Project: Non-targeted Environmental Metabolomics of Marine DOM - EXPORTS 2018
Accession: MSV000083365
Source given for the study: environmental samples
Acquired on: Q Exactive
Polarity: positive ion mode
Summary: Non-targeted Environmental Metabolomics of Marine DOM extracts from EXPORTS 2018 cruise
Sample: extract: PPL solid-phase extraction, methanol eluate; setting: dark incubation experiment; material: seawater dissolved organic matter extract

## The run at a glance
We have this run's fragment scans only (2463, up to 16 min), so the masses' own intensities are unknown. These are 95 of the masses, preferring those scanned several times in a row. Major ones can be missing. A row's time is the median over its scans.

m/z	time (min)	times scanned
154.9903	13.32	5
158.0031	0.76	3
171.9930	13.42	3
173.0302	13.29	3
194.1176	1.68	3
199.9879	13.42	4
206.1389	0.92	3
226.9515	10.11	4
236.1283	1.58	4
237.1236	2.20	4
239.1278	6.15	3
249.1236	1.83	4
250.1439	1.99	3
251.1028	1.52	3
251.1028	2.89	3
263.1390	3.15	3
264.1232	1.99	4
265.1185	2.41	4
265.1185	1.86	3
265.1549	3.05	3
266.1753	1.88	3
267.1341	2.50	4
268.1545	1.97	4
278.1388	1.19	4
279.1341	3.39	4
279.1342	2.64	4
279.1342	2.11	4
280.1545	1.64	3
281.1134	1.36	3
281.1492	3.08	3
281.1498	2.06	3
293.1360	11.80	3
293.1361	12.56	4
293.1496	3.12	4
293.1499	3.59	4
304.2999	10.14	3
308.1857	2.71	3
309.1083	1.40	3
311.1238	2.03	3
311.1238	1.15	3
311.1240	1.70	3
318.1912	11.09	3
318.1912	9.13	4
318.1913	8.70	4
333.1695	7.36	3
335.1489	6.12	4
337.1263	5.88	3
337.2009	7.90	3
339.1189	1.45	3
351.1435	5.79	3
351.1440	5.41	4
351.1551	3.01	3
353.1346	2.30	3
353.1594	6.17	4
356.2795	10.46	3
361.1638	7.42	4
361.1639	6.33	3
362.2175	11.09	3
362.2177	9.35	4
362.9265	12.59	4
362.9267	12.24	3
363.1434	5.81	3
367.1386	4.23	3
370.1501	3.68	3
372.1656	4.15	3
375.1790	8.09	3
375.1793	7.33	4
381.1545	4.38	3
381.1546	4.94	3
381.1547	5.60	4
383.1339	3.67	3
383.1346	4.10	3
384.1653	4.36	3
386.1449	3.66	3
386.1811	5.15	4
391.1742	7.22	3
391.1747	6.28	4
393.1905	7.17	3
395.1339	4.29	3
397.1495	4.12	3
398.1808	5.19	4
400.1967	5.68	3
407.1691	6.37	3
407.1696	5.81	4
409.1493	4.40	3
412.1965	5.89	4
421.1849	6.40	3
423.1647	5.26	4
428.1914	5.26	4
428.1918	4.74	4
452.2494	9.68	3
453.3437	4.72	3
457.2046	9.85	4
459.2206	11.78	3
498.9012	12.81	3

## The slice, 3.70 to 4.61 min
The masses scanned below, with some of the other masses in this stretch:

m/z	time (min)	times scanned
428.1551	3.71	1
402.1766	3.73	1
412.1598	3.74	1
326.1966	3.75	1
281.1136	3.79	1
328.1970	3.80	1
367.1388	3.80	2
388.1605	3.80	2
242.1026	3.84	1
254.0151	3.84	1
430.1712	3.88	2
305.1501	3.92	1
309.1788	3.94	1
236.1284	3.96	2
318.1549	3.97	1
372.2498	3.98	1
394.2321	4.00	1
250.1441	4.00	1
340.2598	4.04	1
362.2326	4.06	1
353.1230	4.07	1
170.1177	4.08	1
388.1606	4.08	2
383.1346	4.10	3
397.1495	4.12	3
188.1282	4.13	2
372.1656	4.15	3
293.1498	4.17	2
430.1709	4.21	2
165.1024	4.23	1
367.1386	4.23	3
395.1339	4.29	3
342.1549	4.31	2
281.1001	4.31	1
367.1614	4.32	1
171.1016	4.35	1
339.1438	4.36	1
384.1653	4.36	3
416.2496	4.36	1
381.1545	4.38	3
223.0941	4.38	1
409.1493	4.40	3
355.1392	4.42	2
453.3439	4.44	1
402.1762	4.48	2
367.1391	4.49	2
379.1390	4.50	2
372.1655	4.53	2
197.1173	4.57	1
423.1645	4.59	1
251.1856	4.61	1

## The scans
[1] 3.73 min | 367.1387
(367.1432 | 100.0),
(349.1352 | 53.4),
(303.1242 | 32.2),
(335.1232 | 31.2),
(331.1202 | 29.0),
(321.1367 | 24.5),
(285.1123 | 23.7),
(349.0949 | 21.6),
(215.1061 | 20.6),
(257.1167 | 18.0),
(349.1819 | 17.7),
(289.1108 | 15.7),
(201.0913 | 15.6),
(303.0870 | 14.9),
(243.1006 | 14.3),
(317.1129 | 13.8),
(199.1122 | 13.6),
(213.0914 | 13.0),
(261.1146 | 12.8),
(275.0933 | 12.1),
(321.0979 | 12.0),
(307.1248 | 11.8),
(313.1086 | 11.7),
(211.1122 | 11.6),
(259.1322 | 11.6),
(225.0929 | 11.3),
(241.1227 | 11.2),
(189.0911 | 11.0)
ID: Losses from the precursor: C2H6O to 321.0979. Formula: undetermined. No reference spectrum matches.

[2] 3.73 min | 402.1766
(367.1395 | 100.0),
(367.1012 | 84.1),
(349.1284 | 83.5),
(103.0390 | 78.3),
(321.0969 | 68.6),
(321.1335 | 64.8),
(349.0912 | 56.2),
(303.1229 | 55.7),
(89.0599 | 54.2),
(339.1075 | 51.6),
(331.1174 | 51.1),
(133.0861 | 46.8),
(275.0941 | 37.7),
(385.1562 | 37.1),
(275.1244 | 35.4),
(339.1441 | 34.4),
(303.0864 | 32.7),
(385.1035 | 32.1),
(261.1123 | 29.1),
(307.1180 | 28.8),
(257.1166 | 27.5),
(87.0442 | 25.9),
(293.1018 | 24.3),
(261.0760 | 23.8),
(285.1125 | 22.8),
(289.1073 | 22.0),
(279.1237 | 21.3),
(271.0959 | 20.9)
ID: Losses from the precursor: H2O + NH3 to 367.1395. Fragments with one fitting formula: 133.0861 C6H13O3+, 103.0390 C4H7O3+, 89.0599 C4H9O2+, 87.0442 C4H7O2+. Formula: undetermined. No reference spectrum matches.

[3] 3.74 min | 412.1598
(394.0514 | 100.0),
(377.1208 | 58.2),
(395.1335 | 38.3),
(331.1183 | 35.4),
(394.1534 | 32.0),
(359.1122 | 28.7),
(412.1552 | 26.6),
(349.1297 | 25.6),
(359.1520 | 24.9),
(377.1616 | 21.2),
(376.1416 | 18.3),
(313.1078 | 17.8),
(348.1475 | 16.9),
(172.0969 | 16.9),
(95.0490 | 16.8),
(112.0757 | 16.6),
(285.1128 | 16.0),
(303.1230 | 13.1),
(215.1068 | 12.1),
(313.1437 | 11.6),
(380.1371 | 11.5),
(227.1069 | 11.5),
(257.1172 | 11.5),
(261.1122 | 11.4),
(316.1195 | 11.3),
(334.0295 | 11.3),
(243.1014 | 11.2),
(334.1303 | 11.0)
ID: Composition C19H26NO9+; not identified further.

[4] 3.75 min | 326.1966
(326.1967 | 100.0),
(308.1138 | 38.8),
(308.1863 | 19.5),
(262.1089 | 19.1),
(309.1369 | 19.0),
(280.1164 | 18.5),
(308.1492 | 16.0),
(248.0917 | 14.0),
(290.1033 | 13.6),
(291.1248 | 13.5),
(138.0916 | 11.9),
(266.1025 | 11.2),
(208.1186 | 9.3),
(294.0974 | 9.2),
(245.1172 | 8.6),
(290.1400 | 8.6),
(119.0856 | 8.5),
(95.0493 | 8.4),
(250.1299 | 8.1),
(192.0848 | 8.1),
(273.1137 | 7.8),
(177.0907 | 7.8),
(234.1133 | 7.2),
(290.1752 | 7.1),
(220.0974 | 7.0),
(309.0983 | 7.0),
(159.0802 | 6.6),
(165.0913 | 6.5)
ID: Likely calcium adduct ion: CaC11H32N3O5+.

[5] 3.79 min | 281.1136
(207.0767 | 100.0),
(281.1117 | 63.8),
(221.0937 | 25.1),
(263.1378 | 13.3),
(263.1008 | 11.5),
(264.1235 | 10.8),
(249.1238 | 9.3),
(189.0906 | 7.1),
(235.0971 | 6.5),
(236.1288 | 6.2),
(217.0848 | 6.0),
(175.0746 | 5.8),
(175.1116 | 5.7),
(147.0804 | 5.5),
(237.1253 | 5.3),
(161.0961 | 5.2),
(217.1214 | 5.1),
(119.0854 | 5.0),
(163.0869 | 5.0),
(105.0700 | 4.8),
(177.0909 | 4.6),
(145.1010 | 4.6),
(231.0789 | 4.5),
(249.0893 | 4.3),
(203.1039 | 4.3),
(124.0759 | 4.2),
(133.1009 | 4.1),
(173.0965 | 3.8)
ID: Ion C13H17N2O5+, likely [M+H]+ of C13H16N2O5; structure open.
Fragment ions:
105.0700 C8H9+ (C5H8N2O5 lost)
119.0854 C9H11+ (C4H6N2O5 lost)
124.0759 C7H10NO+ (C6H7NO4 lost)
133.1009 C10H13+ (C3H4N2O5 lost)
145.1010 C11H13+ (C2H4N2O5 lost)
147.0804 C10H11O+ (C3H6N2O4 lost)
161.0961 C11H13O+ (C2H4N2O4 lost)
163.0869 C9H11N2O+ (C4H6O4 lost)
175.0746 C11H11O2+ (C2H6N2O3 lost)
175.1116 C12H15O+ (CH2N2O4 lost)
177.0909 C11H13O2+ (C2H4N2O3 lost)
189.0906 C12H13O2+ (CH4N2O3 lost)
207.0767 C10H11N2O3+ (C3H6O2 lost)
281.1117 C13H17N2O5+ precursor

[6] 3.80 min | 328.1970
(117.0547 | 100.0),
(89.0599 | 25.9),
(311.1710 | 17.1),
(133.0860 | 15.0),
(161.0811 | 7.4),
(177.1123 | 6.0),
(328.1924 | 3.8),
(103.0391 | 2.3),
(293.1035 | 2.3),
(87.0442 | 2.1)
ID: [M+NH4]+ of C13H26O8, probably COC(=O)COCCOCCOCCOCCOCCO. Likely class: Carboxylic acids and derivatives.
Chance of each structure for C13H26O8 [M+NH4]+:
0.73 COC(=O)COCCOCCOCCOCCOCCO
0.27 something else
Fragment ions:
89.0599 C4H9O2+ from *CCOCCO
117.0547 C5H9O3+
133.0860 C6H13O3+ from *CCOCCOCCO
161.0811 C7H13O4+
177.1123 C8H17O4+ from *CCOCCOCCOCCO
311.1710 C13H27O8+ (NH3 lost)

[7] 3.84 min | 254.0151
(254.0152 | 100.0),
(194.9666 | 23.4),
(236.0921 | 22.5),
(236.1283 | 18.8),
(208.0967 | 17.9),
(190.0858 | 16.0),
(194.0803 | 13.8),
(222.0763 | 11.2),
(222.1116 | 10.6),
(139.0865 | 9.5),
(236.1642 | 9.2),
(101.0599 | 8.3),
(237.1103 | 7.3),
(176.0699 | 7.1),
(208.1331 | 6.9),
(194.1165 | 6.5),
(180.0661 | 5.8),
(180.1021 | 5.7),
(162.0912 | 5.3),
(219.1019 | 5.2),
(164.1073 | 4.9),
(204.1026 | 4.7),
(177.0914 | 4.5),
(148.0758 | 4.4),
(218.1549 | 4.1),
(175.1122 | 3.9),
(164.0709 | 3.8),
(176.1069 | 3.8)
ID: Formula: undetermined. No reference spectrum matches.

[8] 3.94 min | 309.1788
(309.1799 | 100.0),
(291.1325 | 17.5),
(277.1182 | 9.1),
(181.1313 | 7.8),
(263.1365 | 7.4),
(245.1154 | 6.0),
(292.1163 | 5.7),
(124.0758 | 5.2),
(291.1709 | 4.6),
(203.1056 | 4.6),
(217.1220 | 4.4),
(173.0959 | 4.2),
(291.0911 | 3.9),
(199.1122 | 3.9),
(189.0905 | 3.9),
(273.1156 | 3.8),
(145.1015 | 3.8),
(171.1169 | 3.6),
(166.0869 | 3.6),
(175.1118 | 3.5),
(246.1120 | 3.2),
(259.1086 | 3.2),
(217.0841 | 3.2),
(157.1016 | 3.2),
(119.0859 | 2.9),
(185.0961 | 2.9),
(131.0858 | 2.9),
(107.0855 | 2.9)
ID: Tentative composition C14H26N2NaO4+. Another ion of the same compound would help confirm this.
Fragment ions:
107.0855 C8H11+
119.0859 C9H11+
124.0758 C7H10NO+ (C7H16NNaO3 lost)
131.0858 C10H11+
145.1015 C11H13+
157.1016 C12H13+
166.0869 C9H12NO2+
171.1169 C13H15+
173.0959 C12H13O+
175.1118 C12H15O+
181.1313 C8H18N2NaO+ (C6H8O3 lost)
185.0961 C13H13O+
189.0905 C12H13O2+
217.1220 C14H17O2+
263.1365 C12H20N2NaO3+ (C2H6O lost)
309.1799 C14H26N2NaO4+ precursor

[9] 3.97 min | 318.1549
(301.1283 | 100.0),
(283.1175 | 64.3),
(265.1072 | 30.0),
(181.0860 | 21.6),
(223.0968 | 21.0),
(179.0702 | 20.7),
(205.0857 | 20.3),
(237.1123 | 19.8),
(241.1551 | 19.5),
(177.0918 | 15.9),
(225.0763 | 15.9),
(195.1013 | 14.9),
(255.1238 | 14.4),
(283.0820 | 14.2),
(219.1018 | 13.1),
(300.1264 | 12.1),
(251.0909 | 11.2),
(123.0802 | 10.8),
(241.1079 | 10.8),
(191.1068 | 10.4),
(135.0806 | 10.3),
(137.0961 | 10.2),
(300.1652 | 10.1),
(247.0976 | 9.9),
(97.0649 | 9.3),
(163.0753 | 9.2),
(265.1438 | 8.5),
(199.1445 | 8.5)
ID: Ion C14H24NO7+, likely [M+NH4]+ of C14H20O7; structure open.
Fragment ions:
97.0649 C6H9O+
135.0806 C9H11O+ (C5H13NO6 lost)
137.0961 C9H13O+ (C5H11NO6 lost)
163.0753 C10H11O2+
177.0918 C11H13O2+
181.0860 C10H13O3+ (C4H11NO4 lost)
191.1068 C12H15O2+
195.1013 C11H15O3+ (C3H9NO4 lost)
205.0857 C12H13O3+
219.1018 C13H15O3+
223.0968 C12H15O4+
225.0763 C11H13O5+
237.1123 C13H17O4+
241.1079 C12H17O5+ (C2H7NO2 lost)
247.0976 C14H15O4+
251.0909 C13H15O5+
255.1238 C13H19O5+ (CH5NO2 lost)
265.1072 C14H17O5+ (2 H2O + NH3 lost)
283.1175 C14H19O6+ (H2O + NH3 lost)
301.1283 C14H21O7+ (NH3 lost)

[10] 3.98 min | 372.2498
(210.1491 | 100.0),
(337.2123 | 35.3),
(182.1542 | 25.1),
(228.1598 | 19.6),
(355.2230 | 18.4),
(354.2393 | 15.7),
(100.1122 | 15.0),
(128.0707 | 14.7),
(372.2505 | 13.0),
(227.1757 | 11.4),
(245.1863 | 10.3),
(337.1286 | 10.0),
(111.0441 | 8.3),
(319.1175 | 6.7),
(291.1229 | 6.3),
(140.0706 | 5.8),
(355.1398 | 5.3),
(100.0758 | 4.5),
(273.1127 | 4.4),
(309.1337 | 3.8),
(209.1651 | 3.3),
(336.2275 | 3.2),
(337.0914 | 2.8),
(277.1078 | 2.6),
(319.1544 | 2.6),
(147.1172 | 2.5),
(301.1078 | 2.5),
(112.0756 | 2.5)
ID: Ion C18H34N3O5+, likely [M+H]+ of C18H33N3O5; structure open.
Fragment ions:
100.0758 C5H10NO+
100.1122 C6H14N+
111.0441 C6H7O2+
128.0707 C6H10NO2+
140.0706 C7H10NO2+
182.1542 C11H20NO+ (C7H14N2O4 lost)
210.1491 C12H20NO2+ (C6H14N2O3 lost)
227.1757 C12H23N2O2+ (C6H11NO3 lost)
228.1598 C12H22NO3+ (C6H12N2O2 lost)
245.1863 C12H25N2O3+ (C6H9NO2 lost)
337.2123 C18H29N2O4+ (H2O + NH3 lost)
354.2393 C18H32N3O4+ (H2O lost)
355.2230 C18H31N2O5+ (NH3 lost)
372.2505 C18H34N3O5+ precursor

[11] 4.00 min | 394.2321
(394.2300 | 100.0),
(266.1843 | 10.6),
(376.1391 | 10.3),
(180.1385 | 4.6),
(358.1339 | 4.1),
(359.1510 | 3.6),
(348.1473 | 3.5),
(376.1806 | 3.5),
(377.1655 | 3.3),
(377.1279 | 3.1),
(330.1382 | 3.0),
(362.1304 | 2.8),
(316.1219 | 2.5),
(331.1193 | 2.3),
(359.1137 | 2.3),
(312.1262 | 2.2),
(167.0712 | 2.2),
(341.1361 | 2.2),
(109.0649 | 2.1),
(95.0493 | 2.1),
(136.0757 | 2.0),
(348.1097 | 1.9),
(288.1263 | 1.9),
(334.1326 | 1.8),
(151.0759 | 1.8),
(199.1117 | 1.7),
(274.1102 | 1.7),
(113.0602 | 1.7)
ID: Appears at about the same time as scan 10, and the two masses fit one molecule, C18H33N3O5, as [M+H]+ there and [M+Na]+ here. The ion is then C18H33N3NaO5+.

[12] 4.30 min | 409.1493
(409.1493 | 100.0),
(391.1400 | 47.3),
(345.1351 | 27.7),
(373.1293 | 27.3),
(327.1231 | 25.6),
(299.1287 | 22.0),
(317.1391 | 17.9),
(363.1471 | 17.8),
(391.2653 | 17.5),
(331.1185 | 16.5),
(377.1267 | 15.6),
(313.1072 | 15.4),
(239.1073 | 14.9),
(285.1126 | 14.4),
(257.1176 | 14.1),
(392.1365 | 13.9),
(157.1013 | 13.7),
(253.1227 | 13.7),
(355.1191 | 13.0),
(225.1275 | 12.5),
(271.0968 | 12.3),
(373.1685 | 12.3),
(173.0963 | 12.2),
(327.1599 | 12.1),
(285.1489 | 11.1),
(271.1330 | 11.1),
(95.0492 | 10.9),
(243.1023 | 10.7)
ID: Composition C20H25O9+; not identified further.
Fragment ions:
95.0492 C6H7O+
157.1013 C12H13+
173.0963 C12H13O+
225.1275 C16H17O+ (C4H8O8 lost)
239.1073 C16H15O2+ (C4H10O7 lost)
243.1023 C15H15O3+ (C5H10O6 lost)
253.1227 C17H17O2+ (C3H8O7 lost)
257.1176 C16H17O3+ (C4H8O6 lost)
271.0968 C16H15O4+ (C4H10O5 lost)
271.1330 C17H19O3+ (C3H6O6 lost)
285.1126 C17H17O4+ (C3H8O5 lost)
285.1489 C18H21O3+ (C2H4O6 lost)
299.1287 C18H19O4+ (C2H6O5 lost)
313.1072 C18H17O5+
317.1391 C18H21O5+ (C2H4O4 lost)
327.1231 C19H19O5+
331.1185 C18H19O6+ (C2H6O3 lost)
355.1191 C20H19O6+ (3 H2O lost)
373.1293 C20H21O7+ (2 H2O lost)
391.1400 C20H23O8+ (H2O lost)
409.1493 C20H25O9+ precursor

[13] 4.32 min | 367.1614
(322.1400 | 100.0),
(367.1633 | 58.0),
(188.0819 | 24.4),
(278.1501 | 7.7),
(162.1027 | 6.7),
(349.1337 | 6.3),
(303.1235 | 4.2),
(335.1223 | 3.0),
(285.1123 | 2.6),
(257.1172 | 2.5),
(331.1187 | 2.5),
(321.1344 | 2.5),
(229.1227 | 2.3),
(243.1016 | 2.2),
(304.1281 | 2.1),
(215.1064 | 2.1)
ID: Tentative composition C16H23N4O6+.
Fragment ions:
162.1027 C9H12N3+
188.0819 C10H10N3O+ (C6H13NO5 lost)
278.1501 C14H20N3O3+ (C2H3NO3 lost)
322.1400 C15H20N3O5+ (CH3NO lost)
367.1633 C16H23N4O6+ precursor

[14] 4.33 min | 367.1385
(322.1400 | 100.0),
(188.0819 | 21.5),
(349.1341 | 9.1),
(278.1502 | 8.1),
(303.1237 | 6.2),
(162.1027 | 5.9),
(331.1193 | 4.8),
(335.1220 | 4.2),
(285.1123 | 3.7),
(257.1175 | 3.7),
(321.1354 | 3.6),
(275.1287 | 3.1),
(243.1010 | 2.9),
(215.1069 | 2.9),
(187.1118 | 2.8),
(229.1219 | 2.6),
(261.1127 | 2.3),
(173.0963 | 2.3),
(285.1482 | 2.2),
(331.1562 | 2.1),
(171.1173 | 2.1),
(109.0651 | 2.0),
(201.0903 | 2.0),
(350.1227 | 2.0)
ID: Ion C18H23O8+, likely [M+H]+ of C18H22O8; structure open. This scan alone may not settle the call.
Fragment ions:
303.1237 C17H19O5+ (CH2O2 + H2O lost)
322.1400 C17H22O6+•

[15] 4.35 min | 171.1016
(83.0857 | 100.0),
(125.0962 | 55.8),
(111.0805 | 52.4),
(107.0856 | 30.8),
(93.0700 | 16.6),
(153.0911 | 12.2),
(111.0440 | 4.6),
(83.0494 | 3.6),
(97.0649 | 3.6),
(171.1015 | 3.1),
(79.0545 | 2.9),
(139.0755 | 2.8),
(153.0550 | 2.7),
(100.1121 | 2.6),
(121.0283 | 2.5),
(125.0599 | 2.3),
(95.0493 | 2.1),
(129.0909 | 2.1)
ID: Ion C9H15O3+, likely [M+H]+ of C9H14O3; structure open. Likely class: Lactones.
Fragment ions:
83.0857 C6H11+ (C3H4O3 lost)
93.0700 C7H9+ (C2H6O3 lost)
107.0856 C8H11+ (CH2O2 + H2O lost)
111.0440 C6H7O2+ (C3H8O lost)
111.0805 C7H11O+ (C2H4O2 lost)
125.0962 C8H13O+ (CH2O2 lost)
153.0911 C9H13O2+ (H2O lost)
171.1015 C9H15O3+ precursor

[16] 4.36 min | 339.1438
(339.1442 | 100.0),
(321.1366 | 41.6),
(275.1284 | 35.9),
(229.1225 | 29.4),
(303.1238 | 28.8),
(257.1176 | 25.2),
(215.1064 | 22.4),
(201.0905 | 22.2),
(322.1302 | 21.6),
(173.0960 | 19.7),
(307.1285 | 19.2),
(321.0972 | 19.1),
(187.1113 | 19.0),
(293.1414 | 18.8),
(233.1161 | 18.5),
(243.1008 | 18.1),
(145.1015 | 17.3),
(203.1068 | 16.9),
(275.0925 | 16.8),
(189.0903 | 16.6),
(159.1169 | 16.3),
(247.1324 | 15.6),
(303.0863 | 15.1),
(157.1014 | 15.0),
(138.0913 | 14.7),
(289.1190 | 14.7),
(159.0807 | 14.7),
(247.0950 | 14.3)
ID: Ion C17H23O7+, likely [M+H]+ of C17H22O7; structure open.
Fragment ions:
145.1015 C11H13+ (C6H10O7 lost)
157.1014 C12H13+ (C5H10O7 lost)
159.0807 C11H11O+ (C6H12O6 lost)
159.1169 C12H15+ (C5H8O7 lost)
173.0960 C12H13O+ (C5H10O6 lost)
187.1113 C13H15O+ (C4H8O6 lost)
189.0903 C12H13O2+ (C5H10O5 lost)
201.0905 C13H13O2+ (C4H10O5 lost)
203.1068 C13H15O2+ (C4H8O5 lost)
215.1064 C14H15O2+ (C3H8O5 lost)
229.1225 C15H17O2+ (C2H6O5 lost)
243.1008 C15H15O3+
247.1324 C15H19O3+ (C2H4O4 lost)
257.1176 C16H17O3+
275.0925 C15H15O5+
275.1284 C16H19O4+ (CH2O2 + H2O lost)
303.1238 C17H19O5+ (2 H2O lost)
339.1442 C17H23O7+ precursor

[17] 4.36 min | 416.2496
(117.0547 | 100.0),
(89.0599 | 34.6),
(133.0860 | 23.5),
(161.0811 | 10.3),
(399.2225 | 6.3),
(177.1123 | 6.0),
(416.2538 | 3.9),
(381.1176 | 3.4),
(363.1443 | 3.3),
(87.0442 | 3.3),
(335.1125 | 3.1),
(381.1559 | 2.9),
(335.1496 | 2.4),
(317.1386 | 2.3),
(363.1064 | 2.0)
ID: Tentatively COC(=O)COCCOCCOCCOCCOCCOCCOCCO or a related isomer (C17H34O10, [M+NH4]+).
Chance of each structure for C17H34O10 [M+NH4]+:
0.38 COC(=O)COCCOCCOCCOCCOCCOCCOCCO
0.62 something else
Fragment ions:
89.0599 C4H9O2+
117.0547 C5H9O3+
133.0860 C6H13O3+
161.0811 C7H13O4+
177.1123 C8H17O4+
399.2225 C17H35O10+ (NH3 lost)
416.2538 C17H38NO10+ precursor

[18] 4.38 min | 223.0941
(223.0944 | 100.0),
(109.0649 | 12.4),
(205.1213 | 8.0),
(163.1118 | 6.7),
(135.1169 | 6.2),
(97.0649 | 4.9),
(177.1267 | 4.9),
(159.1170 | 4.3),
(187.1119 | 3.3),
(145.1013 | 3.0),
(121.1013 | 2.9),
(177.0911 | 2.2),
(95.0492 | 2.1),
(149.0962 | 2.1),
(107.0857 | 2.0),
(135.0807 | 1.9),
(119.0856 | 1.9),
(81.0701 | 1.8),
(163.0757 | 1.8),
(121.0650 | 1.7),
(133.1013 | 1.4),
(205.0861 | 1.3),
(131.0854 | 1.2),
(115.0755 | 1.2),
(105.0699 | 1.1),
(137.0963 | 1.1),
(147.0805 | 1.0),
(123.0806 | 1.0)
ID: Ion C10H16NaO4+, likely [M+Na]+ of C10H16O4; structure open.
Fragment ions:
81.0701 C6H9+ (C4H7NaO4 lost)
95.0492 C6H7O+ (C4H9NaO3 lost)
97.0649 C6H9O+ (C4H7NaO3 lost)
105.0699 C8H9+
107.0857 C8H11+ (C2H5NaO4 lost)
109.0649 C7H9O+ (C3H7NaO3 lost)
115.0755 C6H11O2+ (C4H5NaO2 lost)
119.0856 C9H11+
121.0650 C8H9O+
121.1013 C9H13+ (CH3NaO4 lost)
131.0854 C10H11+
135.0807 C9H11O+
137.0963 C9H13O+ (CH3NaO3 lost)
147.0805 C10H11O+
149.0962 C10H13O+
163.0757 C10H11O2+
223.0944 C10H16NaO4+ precursor

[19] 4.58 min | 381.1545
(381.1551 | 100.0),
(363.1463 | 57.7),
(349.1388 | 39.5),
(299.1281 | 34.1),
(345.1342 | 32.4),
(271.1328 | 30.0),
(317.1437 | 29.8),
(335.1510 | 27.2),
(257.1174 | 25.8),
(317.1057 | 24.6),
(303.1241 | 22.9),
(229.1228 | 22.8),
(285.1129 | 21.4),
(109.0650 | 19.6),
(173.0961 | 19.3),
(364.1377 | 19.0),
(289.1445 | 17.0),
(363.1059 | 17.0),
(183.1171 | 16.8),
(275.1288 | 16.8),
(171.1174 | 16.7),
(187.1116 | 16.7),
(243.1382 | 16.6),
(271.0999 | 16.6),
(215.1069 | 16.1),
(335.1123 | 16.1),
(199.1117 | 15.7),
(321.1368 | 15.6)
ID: Ion C19H25O8+, likely [M+H]+ of C19H24O8; structure open.
Fragment ions:
109.0650 C7H9O+
171.1174 C13H15+
173.0961 C12H13O+
183.1171 C14H15+ (C5H10O8 lost)
187.1116 C13H15O+ (C6H10O7 lost)
199.1117 C14H15O+ (C5H10O7 lost)
215.1069 C14H15O2+ (C5H10O6 lost)
229.1228 C15H17O2+ (C4H8O6 lost)
243.1382 C16H19O2+ (C3H6O6 lost)
257.1174 C16H17O3+ (C3H8O5 lost)
271.1328 C17H19O3+ (C2H6O5 lost)
275.1288 C16H19O4+ (C3H6O4 lost)
285.1129 C17H17O4+
289.1445 C17H21O4+ (C2H4O4 lost)
299.1281 C18H19O4+
335.1123 C17H19O7+ (C2H6O lost)
345.1342 C19H21O6+ (2 H2O lost)
381.1551 C19H25O8+ precursor

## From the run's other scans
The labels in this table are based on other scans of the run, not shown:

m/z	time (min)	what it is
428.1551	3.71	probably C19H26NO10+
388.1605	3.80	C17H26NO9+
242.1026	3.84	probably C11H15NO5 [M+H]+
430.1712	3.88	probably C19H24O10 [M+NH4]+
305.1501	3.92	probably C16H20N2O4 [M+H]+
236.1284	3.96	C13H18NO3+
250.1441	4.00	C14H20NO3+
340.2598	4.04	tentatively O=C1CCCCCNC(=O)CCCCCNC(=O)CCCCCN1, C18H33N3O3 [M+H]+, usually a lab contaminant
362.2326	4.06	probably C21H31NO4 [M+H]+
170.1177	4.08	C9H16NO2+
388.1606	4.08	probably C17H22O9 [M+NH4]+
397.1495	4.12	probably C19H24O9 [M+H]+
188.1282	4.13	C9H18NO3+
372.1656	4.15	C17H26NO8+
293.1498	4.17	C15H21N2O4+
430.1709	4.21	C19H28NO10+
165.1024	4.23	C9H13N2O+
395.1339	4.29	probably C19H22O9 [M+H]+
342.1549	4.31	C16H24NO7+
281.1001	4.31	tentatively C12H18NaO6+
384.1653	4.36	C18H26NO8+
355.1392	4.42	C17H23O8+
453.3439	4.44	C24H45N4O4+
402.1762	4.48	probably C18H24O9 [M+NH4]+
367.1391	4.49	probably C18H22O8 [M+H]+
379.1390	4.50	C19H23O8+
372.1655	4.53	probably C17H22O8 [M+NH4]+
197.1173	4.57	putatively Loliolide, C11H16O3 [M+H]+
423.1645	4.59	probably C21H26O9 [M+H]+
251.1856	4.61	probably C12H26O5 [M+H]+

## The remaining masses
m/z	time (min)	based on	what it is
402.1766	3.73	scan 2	unknown
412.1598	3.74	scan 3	probably C19H26NO9+
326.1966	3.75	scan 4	probably a calcium adduct ion
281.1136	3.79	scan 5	probably C13H16N2O5 [M+H]+
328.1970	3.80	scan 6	likely COC(=O)COCCOCCOCCOCCOCCO, C13H26O8 [M+NH4]+, usually a lab contaminant
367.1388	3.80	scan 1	unknown
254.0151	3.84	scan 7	unknown
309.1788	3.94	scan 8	tentatively C14H26N2NaO4+
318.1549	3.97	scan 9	probably C14H20O7 [M+NH4]+
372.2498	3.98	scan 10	probably C18H33N3O5 [M+H]+
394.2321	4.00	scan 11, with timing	probably [M+Na]+ of the molecule that gives 372.2498 (C18H33N3O5)
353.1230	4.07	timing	probably [M+H-H2O]+ of the molecule that gives 388.1606 (C17H22O9)
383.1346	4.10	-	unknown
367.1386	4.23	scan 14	probably C18H22O8 [M+H]+
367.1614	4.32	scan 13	tentatively C16H23N4O6+
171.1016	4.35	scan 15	probably C9H14O3 [M+H]+
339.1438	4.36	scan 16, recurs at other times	probably C17H22O7 [M+H]+ (perhaps background, or a peak's tail)
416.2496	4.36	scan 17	tentatively COC(=O)COCCOCCOCCOCCOCCOCCOCCO or an isomer, C17H34O10 [M+NH4]+, usually a lab contaminant
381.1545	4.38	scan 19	probably C19H24O8 [M+H]+
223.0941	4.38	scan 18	probably C10H16O4 [M+Na]+
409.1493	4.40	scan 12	C20H25O9+

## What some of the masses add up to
- At 3.98 min, 2 masses probably come from one molecule, C18H33N3O5: 372.2498 [M+H]+ and 394.2321 [M+Na]+.
- At 4.08 min, 2 masses probably come from one molecule, C17H22O9: 388.1606 [M+NH4]+ and 353.1230 [M+H-H2O]+.